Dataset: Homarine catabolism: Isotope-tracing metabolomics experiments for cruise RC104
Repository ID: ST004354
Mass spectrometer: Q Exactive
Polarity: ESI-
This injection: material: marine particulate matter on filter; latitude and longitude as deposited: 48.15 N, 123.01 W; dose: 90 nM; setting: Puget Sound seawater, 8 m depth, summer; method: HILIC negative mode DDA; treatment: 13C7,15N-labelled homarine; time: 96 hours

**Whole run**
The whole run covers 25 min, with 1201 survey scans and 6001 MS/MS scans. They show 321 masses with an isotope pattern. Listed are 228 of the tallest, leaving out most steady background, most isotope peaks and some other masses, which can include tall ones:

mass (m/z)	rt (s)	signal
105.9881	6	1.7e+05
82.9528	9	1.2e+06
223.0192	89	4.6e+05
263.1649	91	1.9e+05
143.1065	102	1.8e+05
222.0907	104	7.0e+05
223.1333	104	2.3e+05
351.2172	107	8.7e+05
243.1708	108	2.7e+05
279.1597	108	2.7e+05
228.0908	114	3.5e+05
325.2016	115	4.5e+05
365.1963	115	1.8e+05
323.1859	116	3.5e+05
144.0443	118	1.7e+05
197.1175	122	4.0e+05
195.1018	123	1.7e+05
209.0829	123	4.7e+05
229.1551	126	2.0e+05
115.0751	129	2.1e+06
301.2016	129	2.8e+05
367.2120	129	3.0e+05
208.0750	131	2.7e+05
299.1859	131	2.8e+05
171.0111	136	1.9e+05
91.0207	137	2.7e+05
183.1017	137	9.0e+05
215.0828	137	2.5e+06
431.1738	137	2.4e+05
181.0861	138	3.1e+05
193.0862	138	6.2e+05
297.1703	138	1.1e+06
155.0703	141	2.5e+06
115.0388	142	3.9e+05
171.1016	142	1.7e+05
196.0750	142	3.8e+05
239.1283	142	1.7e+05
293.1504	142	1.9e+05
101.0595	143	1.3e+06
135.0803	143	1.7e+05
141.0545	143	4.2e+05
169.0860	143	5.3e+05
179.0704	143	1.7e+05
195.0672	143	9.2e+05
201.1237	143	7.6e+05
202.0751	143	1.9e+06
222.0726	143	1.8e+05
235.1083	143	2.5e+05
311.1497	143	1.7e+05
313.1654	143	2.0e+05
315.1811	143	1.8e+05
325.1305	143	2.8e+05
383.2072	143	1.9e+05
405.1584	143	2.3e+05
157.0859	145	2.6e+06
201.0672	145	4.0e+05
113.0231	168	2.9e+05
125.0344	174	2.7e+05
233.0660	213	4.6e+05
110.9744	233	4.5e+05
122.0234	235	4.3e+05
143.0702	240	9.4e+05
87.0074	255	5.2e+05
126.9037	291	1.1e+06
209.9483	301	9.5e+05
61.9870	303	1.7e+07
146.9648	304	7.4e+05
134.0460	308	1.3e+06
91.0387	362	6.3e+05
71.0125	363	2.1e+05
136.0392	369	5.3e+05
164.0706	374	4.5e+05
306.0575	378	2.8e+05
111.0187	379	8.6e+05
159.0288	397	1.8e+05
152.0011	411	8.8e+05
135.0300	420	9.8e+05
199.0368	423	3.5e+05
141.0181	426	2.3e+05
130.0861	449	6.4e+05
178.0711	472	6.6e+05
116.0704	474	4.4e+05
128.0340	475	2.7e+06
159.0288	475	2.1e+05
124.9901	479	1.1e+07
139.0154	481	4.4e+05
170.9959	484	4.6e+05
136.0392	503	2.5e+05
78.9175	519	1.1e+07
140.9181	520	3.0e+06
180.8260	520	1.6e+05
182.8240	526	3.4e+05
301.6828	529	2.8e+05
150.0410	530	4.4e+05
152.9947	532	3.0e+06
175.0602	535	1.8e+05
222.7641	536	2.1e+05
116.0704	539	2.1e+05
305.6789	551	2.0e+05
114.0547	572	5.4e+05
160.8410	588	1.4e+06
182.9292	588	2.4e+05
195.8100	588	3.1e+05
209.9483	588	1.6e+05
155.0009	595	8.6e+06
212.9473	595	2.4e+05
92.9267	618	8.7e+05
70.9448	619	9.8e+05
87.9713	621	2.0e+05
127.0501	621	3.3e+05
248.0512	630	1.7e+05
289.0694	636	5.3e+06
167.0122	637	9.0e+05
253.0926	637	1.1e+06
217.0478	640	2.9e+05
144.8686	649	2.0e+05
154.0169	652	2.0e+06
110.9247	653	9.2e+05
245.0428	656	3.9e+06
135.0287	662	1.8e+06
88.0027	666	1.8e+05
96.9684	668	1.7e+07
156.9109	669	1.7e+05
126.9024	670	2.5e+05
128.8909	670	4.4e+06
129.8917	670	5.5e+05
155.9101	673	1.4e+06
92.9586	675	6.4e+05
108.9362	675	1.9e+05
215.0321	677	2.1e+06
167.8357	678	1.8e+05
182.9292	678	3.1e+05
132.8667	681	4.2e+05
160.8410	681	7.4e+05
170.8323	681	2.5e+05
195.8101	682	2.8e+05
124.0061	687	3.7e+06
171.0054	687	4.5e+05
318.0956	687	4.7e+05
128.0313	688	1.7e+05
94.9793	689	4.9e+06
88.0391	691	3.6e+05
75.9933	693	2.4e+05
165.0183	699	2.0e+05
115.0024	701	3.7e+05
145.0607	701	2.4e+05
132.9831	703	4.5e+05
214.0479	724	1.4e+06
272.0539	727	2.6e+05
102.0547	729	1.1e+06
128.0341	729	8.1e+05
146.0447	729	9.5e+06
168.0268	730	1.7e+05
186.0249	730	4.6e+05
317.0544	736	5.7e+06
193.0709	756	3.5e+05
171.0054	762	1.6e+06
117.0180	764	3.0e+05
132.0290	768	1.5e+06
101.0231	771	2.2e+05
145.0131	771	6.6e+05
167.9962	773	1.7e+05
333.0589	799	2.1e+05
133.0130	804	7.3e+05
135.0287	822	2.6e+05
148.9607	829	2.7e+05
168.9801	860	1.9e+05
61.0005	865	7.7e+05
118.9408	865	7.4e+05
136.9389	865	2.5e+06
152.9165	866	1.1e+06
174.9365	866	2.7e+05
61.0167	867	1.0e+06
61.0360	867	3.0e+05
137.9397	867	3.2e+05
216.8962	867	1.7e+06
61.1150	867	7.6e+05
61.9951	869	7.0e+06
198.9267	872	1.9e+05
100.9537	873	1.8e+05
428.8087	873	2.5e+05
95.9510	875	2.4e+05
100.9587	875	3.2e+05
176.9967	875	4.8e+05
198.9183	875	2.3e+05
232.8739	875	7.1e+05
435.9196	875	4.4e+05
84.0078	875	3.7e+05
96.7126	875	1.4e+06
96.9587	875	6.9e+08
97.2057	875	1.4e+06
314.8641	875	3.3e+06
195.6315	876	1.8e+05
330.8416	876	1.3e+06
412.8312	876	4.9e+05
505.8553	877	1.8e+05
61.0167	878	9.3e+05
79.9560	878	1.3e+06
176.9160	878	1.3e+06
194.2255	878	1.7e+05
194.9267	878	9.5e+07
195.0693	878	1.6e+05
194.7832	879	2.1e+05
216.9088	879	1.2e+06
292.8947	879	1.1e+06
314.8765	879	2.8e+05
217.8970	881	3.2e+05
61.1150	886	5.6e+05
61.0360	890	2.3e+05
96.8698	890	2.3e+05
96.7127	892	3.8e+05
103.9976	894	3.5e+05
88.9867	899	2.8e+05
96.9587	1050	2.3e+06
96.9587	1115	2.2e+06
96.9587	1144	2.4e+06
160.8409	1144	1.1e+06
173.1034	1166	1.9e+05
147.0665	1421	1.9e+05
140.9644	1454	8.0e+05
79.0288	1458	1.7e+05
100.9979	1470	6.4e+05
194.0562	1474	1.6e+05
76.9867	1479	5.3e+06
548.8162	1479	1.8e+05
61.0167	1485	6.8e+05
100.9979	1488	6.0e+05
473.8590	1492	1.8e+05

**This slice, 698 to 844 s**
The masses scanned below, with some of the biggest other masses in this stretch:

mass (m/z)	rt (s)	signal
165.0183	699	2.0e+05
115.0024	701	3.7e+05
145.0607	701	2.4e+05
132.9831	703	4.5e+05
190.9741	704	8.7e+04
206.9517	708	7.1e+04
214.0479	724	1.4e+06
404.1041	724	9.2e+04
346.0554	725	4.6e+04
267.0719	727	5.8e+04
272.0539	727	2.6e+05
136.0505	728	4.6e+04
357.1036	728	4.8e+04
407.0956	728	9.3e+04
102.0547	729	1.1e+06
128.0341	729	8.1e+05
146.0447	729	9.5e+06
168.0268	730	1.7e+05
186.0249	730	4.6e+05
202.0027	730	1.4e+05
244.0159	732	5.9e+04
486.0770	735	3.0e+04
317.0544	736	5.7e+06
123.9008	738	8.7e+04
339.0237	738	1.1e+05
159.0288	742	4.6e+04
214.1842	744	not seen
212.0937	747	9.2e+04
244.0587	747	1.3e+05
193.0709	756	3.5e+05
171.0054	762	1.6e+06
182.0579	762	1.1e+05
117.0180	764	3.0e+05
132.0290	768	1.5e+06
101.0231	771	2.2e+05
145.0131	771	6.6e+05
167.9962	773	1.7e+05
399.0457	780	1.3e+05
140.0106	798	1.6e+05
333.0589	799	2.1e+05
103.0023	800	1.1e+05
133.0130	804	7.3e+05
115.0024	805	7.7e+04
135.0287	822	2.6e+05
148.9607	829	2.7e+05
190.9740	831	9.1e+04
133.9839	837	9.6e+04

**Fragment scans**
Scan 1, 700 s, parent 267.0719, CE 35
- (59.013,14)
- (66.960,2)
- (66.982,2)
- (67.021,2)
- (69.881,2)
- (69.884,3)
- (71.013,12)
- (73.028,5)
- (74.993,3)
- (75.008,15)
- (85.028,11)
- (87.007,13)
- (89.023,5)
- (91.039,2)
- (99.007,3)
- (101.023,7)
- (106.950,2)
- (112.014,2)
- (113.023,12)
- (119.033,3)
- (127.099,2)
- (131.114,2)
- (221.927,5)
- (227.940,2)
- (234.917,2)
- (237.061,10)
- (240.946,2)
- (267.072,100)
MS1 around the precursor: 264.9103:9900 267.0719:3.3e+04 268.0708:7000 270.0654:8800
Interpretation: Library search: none. Formula candidates: C9H15O9- 0.77; C10H19O4S2- 0.11. The first would be C9H16O9 as [M-H]-. Assuming C9H15O9-: assigned product ions: 119.033 C4H7O4-, 113.023 C5H5O3-, 101.023 C4H5O3-, 99.007 C4H3O3-, 91.039 C3H7O3-, 89.023 C3H5O3-, 87.007 C3H3O3-, 85.028 C4H5O2-, 75.008 C2H3O3-, 73.028 C3H5O2-, 71.013 C3H3O2-, 59.013 C2H3O2-. Neutral losses: C6H8O6 to 91.039, C6H12O6 to 87.007.

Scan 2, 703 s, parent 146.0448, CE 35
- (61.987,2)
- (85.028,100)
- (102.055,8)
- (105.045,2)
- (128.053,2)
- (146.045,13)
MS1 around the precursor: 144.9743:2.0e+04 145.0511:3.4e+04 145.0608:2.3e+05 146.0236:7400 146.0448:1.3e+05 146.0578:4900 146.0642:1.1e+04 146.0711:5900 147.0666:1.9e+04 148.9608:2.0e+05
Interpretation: Likely formula C5H9NO4 ([M-H]-, ion C5H8NO4-).
Peaks:
85.028 = C4H5O2- (loss of CH3NO2)
102.055 = C4H8NO2- (loss of CO2)
146.045 = C5H8NO4- (precursor)
Candidates for C5H9NO4 [M-H]-, with the chance of each:
3-Aminopentanedioic acid, NC(CC(=O)O)CC(=O)O, p=0.11
threo-beta-Methylaspartic acid, CC(C(=O)O)C(N)C(=O)O, p=0.05
something else, p=0.84

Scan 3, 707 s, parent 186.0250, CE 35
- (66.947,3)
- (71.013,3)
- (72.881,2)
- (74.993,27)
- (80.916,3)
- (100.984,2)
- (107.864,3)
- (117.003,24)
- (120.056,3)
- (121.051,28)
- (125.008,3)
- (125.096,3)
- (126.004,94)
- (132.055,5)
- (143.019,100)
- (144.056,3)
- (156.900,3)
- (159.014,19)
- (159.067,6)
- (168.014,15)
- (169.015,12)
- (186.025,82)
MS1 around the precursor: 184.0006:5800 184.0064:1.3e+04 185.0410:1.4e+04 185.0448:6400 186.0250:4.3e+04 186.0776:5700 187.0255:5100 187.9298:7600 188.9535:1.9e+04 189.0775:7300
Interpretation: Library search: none. Formula: undetermined. Neutral losses: HCN to 159.014, HNCO to 143.019, C2H4O2 to 126.004.

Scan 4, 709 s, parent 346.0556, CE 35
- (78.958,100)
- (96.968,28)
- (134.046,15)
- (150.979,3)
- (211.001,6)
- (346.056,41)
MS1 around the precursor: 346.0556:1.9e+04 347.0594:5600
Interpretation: adenosine 5'-monophosphate, C10H14N5O7P, [M-H]-, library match (level 2). SMILES Nc1ncnc2c1ncn2C1OC(COP(=O)(O)O)C(O)C1O The isomer 3'-AMP (Nc1ncnc2c1ncn2C1OC(CO)C(OP(=O)(O)O)C1O) fits about as well.
Peaks:
78.958 = O3P-
96.968 = H2O4P-
134.046 = C5H4N5-
211.001 = C6H4N4O3P- (loss of C4H9NO4)
346.056 = C10H13N5O7P- (precursor)

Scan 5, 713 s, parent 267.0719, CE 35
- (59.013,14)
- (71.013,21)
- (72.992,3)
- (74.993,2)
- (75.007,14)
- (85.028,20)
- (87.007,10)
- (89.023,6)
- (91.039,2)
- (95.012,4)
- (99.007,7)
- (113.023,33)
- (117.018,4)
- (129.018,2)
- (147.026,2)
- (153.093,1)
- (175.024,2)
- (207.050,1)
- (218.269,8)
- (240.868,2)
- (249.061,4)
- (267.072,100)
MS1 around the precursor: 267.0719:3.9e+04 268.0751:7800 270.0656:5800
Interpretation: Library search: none. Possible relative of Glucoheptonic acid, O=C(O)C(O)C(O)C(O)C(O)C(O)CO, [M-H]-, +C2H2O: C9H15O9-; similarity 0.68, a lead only. Formula candidates: C9H15O9- 0.82; C10H11N4O5- 0.12. The first would be C9H16O9 as [M-H]-. Assuming C9H15O9-: fragments: 129.018 C5H5O4-, 117.018 C4H5O4-, 113.023 C5H5O3-, 99.007 C4H3O3-, 95.012 C5H3O2-, 91.039 C3H7O3-, 89.023 C3H5O3-, 87.007 C3H3O3-, 85.028 C4H5O2-, 75.007 C2H3O3-, 72.992 C2HO3-, 71.013 C3H3O2-, 59.013 C2H3O2-. Neutral losses: C6H12O6 to 87.007.

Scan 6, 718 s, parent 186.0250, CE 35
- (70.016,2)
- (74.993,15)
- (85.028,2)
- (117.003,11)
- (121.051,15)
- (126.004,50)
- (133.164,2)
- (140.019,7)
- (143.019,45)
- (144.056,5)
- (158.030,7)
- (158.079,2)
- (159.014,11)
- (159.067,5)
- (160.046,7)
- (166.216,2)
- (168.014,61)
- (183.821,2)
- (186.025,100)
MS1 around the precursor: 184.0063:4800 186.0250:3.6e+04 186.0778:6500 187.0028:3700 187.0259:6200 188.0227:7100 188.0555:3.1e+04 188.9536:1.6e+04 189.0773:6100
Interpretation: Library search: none. Formula: undetermined. Neutral losses: HNCO to 143.019, CH2O2 to 140.019, C2H4O2 to 126.004.

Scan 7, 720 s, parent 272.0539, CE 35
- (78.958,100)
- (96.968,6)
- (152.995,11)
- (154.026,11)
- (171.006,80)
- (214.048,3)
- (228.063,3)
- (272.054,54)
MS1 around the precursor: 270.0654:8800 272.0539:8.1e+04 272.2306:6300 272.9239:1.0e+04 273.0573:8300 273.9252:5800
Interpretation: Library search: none. Formula: undetermined.

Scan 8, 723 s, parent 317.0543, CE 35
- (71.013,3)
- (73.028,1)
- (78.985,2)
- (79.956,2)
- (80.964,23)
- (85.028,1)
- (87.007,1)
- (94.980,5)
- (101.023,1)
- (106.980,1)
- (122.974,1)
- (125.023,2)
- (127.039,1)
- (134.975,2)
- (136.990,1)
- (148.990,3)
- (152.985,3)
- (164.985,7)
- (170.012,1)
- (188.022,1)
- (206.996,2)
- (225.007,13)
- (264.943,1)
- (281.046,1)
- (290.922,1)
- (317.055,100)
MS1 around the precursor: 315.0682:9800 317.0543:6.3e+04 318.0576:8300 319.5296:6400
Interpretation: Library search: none. Formula: undetermined. Fragments with one fitting formula: 125.023 C6H5O3-, 71.013 C3H3O2-.

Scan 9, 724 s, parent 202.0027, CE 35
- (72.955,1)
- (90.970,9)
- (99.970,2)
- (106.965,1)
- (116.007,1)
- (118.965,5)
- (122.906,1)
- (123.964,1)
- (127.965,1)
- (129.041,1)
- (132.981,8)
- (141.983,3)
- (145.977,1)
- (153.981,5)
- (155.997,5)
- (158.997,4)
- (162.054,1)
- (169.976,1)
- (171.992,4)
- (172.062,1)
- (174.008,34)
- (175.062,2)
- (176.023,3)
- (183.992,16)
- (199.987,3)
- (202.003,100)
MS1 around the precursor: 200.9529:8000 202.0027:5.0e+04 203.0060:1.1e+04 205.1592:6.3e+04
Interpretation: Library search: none. Formula: undetermined. Neutral losses: HNCO to 158.997, CH2O2 to 155.997.

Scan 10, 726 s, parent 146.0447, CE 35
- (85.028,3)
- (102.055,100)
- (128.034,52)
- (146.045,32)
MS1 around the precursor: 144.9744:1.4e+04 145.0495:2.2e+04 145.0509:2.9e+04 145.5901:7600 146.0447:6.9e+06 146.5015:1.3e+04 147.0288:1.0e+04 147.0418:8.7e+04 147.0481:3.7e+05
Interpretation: glutamic acid, NC(CCC(=O)O)C(=O)O; C5H9NO4, [M-H]-. No standard was run. Class: Carboxylic acids and derivatives.
Peaks:
102.055 = C4H8NO2- (loss of CO2)
128.034 = C5H6NO3- (loss of H2O)
146.045 = C5H8NO4- (precursor)
Candidates for C5H9NO4 [M-H]-, with the chance of each:
glutamic acid, NC(CCC(=O)O)C(=O)O, p=0.96
something else, p=0.04

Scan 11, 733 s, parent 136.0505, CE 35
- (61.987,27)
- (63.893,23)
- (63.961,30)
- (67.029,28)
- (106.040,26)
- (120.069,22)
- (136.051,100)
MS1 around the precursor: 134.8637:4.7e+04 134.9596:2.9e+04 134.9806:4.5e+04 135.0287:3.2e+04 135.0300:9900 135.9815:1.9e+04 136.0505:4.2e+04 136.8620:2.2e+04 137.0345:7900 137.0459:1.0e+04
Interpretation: Ion formula probably C6H6N3O-. This scan alone may not settle the call.

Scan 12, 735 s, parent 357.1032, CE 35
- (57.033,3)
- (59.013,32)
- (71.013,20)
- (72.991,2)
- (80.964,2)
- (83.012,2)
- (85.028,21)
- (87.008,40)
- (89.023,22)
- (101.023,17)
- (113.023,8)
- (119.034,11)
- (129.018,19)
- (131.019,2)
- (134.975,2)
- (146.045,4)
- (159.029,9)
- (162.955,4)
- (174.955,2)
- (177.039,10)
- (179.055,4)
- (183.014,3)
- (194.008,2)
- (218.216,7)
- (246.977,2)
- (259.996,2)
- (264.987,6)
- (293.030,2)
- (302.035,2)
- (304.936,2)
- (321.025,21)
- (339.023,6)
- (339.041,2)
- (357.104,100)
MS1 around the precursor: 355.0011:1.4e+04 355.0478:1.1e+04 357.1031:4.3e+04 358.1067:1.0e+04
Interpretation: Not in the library, but it fragments like Turanose (OCC1OC(OC2C(O)C(O)COC2(O)CO)C(O)C(O)C1O) offset by +15.9949 = +O. Formula C12H22O12, [M-H]-. Treat the relationship as a lead only.
Peaks:
57.033 = C3H5O-
59.013 = C2H3O2-
71.013 = C3H3O2-
83.012 = C4H3O2-
85.028 = C4H5O2-
87.008 = C3H3O3-
89.023 = C3H5O3-
101.023 = C4H5O3-
113.023 = C5H5O3-
119.034 = C4H7O4-
129.018 = C5H5O4-
159.029 = C6H7O5- (loss of C6H14O7)
177.039 = C6H9O6- (loss of C6H12O6)
179.055 = C6H11O6- (loss of C6H10O6)
357.104 = C12H21O12- (precursor)

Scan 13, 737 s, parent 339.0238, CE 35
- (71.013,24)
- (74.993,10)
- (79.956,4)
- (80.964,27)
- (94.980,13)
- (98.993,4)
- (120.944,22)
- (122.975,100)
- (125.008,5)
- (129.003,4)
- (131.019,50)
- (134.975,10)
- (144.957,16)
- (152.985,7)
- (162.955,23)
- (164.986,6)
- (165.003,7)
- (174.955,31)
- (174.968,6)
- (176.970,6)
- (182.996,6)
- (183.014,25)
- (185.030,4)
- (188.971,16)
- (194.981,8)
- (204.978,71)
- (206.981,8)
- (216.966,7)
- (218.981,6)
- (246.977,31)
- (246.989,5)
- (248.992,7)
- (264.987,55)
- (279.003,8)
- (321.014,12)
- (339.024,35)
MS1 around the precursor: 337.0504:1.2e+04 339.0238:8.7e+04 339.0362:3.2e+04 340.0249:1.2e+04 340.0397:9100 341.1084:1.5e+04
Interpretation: Likely inorganic or metal-containing ion.

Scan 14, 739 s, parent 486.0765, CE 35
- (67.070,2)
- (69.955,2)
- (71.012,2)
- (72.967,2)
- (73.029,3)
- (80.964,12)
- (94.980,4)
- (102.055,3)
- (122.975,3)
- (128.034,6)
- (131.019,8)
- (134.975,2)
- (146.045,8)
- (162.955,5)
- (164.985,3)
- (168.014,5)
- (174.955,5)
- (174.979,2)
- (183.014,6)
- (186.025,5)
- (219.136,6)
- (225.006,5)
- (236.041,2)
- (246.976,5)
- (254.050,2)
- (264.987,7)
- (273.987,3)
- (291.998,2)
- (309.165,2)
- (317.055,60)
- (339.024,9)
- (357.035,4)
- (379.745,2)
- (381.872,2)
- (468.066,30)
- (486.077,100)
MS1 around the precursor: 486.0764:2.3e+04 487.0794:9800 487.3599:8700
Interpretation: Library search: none. Formula: undetermined. Fragments with one fitting formula: 128.034 C5H6NO3-, 102.055 C4H8NO2-.

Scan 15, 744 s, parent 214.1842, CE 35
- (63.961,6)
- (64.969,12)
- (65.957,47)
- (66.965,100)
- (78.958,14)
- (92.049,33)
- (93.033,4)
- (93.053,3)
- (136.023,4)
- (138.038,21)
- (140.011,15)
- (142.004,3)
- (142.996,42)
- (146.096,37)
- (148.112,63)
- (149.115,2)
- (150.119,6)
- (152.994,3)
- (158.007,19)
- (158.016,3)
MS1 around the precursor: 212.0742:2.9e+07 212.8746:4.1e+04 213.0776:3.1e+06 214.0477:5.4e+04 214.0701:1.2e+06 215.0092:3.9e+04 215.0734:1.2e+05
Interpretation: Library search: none. Formula: undetermined.

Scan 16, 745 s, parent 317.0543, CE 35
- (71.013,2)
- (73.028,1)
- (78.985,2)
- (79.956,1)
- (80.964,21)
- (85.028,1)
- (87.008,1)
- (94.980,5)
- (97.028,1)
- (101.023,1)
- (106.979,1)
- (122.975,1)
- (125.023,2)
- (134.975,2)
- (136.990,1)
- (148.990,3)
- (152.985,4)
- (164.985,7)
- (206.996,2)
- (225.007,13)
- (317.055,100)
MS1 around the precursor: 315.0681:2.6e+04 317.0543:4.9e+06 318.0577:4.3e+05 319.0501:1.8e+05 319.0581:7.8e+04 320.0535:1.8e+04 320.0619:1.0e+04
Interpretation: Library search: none. Formula candidates: C10H13N4O6S- 0.09. Fragments with one fitting formula: 125.023 C6H5O3-, 71.013 C3H3O2-.

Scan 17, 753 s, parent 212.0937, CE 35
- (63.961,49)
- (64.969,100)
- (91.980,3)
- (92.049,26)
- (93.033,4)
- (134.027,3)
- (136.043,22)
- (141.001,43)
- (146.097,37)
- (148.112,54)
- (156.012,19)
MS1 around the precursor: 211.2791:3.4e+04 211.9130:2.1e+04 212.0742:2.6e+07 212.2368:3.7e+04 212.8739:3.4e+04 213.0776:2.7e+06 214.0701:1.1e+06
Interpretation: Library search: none. Formula: undetermined. Fragments with one fitting formula: 148.112 C10H14N-, 146.097 C10H12N-, 92.049 C6H6N-. The spectrum may be mixed.

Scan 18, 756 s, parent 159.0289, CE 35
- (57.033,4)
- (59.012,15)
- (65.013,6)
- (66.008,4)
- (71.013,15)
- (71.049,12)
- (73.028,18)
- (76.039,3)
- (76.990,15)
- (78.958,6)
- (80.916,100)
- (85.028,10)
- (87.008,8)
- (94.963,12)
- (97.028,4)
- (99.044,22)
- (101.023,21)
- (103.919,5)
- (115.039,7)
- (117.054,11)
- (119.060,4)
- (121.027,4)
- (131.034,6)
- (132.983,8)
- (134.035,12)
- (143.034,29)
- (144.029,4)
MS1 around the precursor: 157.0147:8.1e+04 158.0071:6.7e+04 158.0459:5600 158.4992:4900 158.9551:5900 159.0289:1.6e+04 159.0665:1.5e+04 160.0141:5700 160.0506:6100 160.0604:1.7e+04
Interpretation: Ion formula probably C6H7O5-. Much of the strong signal is not assigned to this ion. The spectrum may be mixed.

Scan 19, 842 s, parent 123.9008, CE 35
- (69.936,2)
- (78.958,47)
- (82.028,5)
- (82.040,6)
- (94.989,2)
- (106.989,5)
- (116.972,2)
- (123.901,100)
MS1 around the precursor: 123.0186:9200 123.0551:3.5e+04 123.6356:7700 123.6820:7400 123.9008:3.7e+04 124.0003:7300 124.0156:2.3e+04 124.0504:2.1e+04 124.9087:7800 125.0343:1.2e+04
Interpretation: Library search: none. Formula: undetermined. The spectrum may be mixed.

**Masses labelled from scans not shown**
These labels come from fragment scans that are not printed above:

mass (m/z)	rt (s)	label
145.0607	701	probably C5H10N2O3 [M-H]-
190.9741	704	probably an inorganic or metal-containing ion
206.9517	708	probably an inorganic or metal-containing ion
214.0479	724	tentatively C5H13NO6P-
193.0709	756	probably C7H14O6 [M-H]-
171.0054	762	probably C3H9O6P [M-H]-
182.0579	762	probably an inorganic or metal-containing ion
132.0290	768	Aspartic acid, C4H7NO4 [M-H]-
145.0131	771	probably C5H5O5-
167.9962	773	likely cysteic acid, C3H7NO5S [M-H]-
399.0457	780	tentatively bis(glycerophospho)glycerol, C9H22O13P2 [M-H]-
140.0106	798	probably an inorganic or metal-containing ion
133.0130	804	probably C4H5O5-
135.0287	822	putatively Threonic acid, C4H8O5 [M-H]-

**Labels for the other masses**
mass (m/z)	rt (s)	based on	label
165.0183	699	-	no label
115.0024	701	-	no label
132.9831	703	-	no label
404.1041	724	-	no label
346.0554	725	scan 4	putatively adenosine 5'-monophosphate or an isomer, C10H14N5O7P [M-H]-
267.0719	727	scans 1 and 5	no label
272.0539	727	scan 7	no label
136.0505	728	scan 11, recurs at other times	tentatively C6H6N3O- (perhaps background, or a peak's tail)
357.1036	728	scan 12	probably C12H22O12 [M-H]-
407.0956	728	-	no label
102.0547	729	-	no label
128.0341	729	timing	probably [M-H-H2O]- of the molecule that gives 146.0447 (glutamic acid)
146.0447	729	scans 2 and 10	glutamic acid, C5H9NO4 [M-H]-
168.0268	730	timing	probably [M+Na-2H]- of the molecule that gives 146.0447 (glutamic acid)
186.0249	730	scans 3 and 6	no label
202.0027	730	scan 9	no label
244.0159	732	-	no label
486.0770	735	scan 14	no label
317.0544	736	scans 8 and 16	no label
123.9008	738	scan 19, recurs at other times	no label (perhaps background, or a peak's tail)
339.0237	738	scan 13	probably an inorganic or metal-containing ion
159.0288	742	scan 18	tentatively C6H7O5- (the spectrum may be mixed)
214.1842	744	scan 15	no label
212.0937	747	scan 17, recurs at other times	no label (perhaps background, or a peak's tail)
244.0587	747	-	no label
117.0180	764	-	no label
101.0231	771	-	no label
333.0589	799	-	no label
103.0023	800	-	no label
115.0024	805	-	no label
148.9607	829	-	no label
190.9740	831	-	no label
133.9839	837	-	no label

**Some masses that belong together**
- At 729 s, 3 masses probably come from one molecule, glutamic acid (C5H9NO4): 146.0447 [M-H]-, 168.0268 [M+Na-2H]- and 128.0341 [M-H-H2O]-.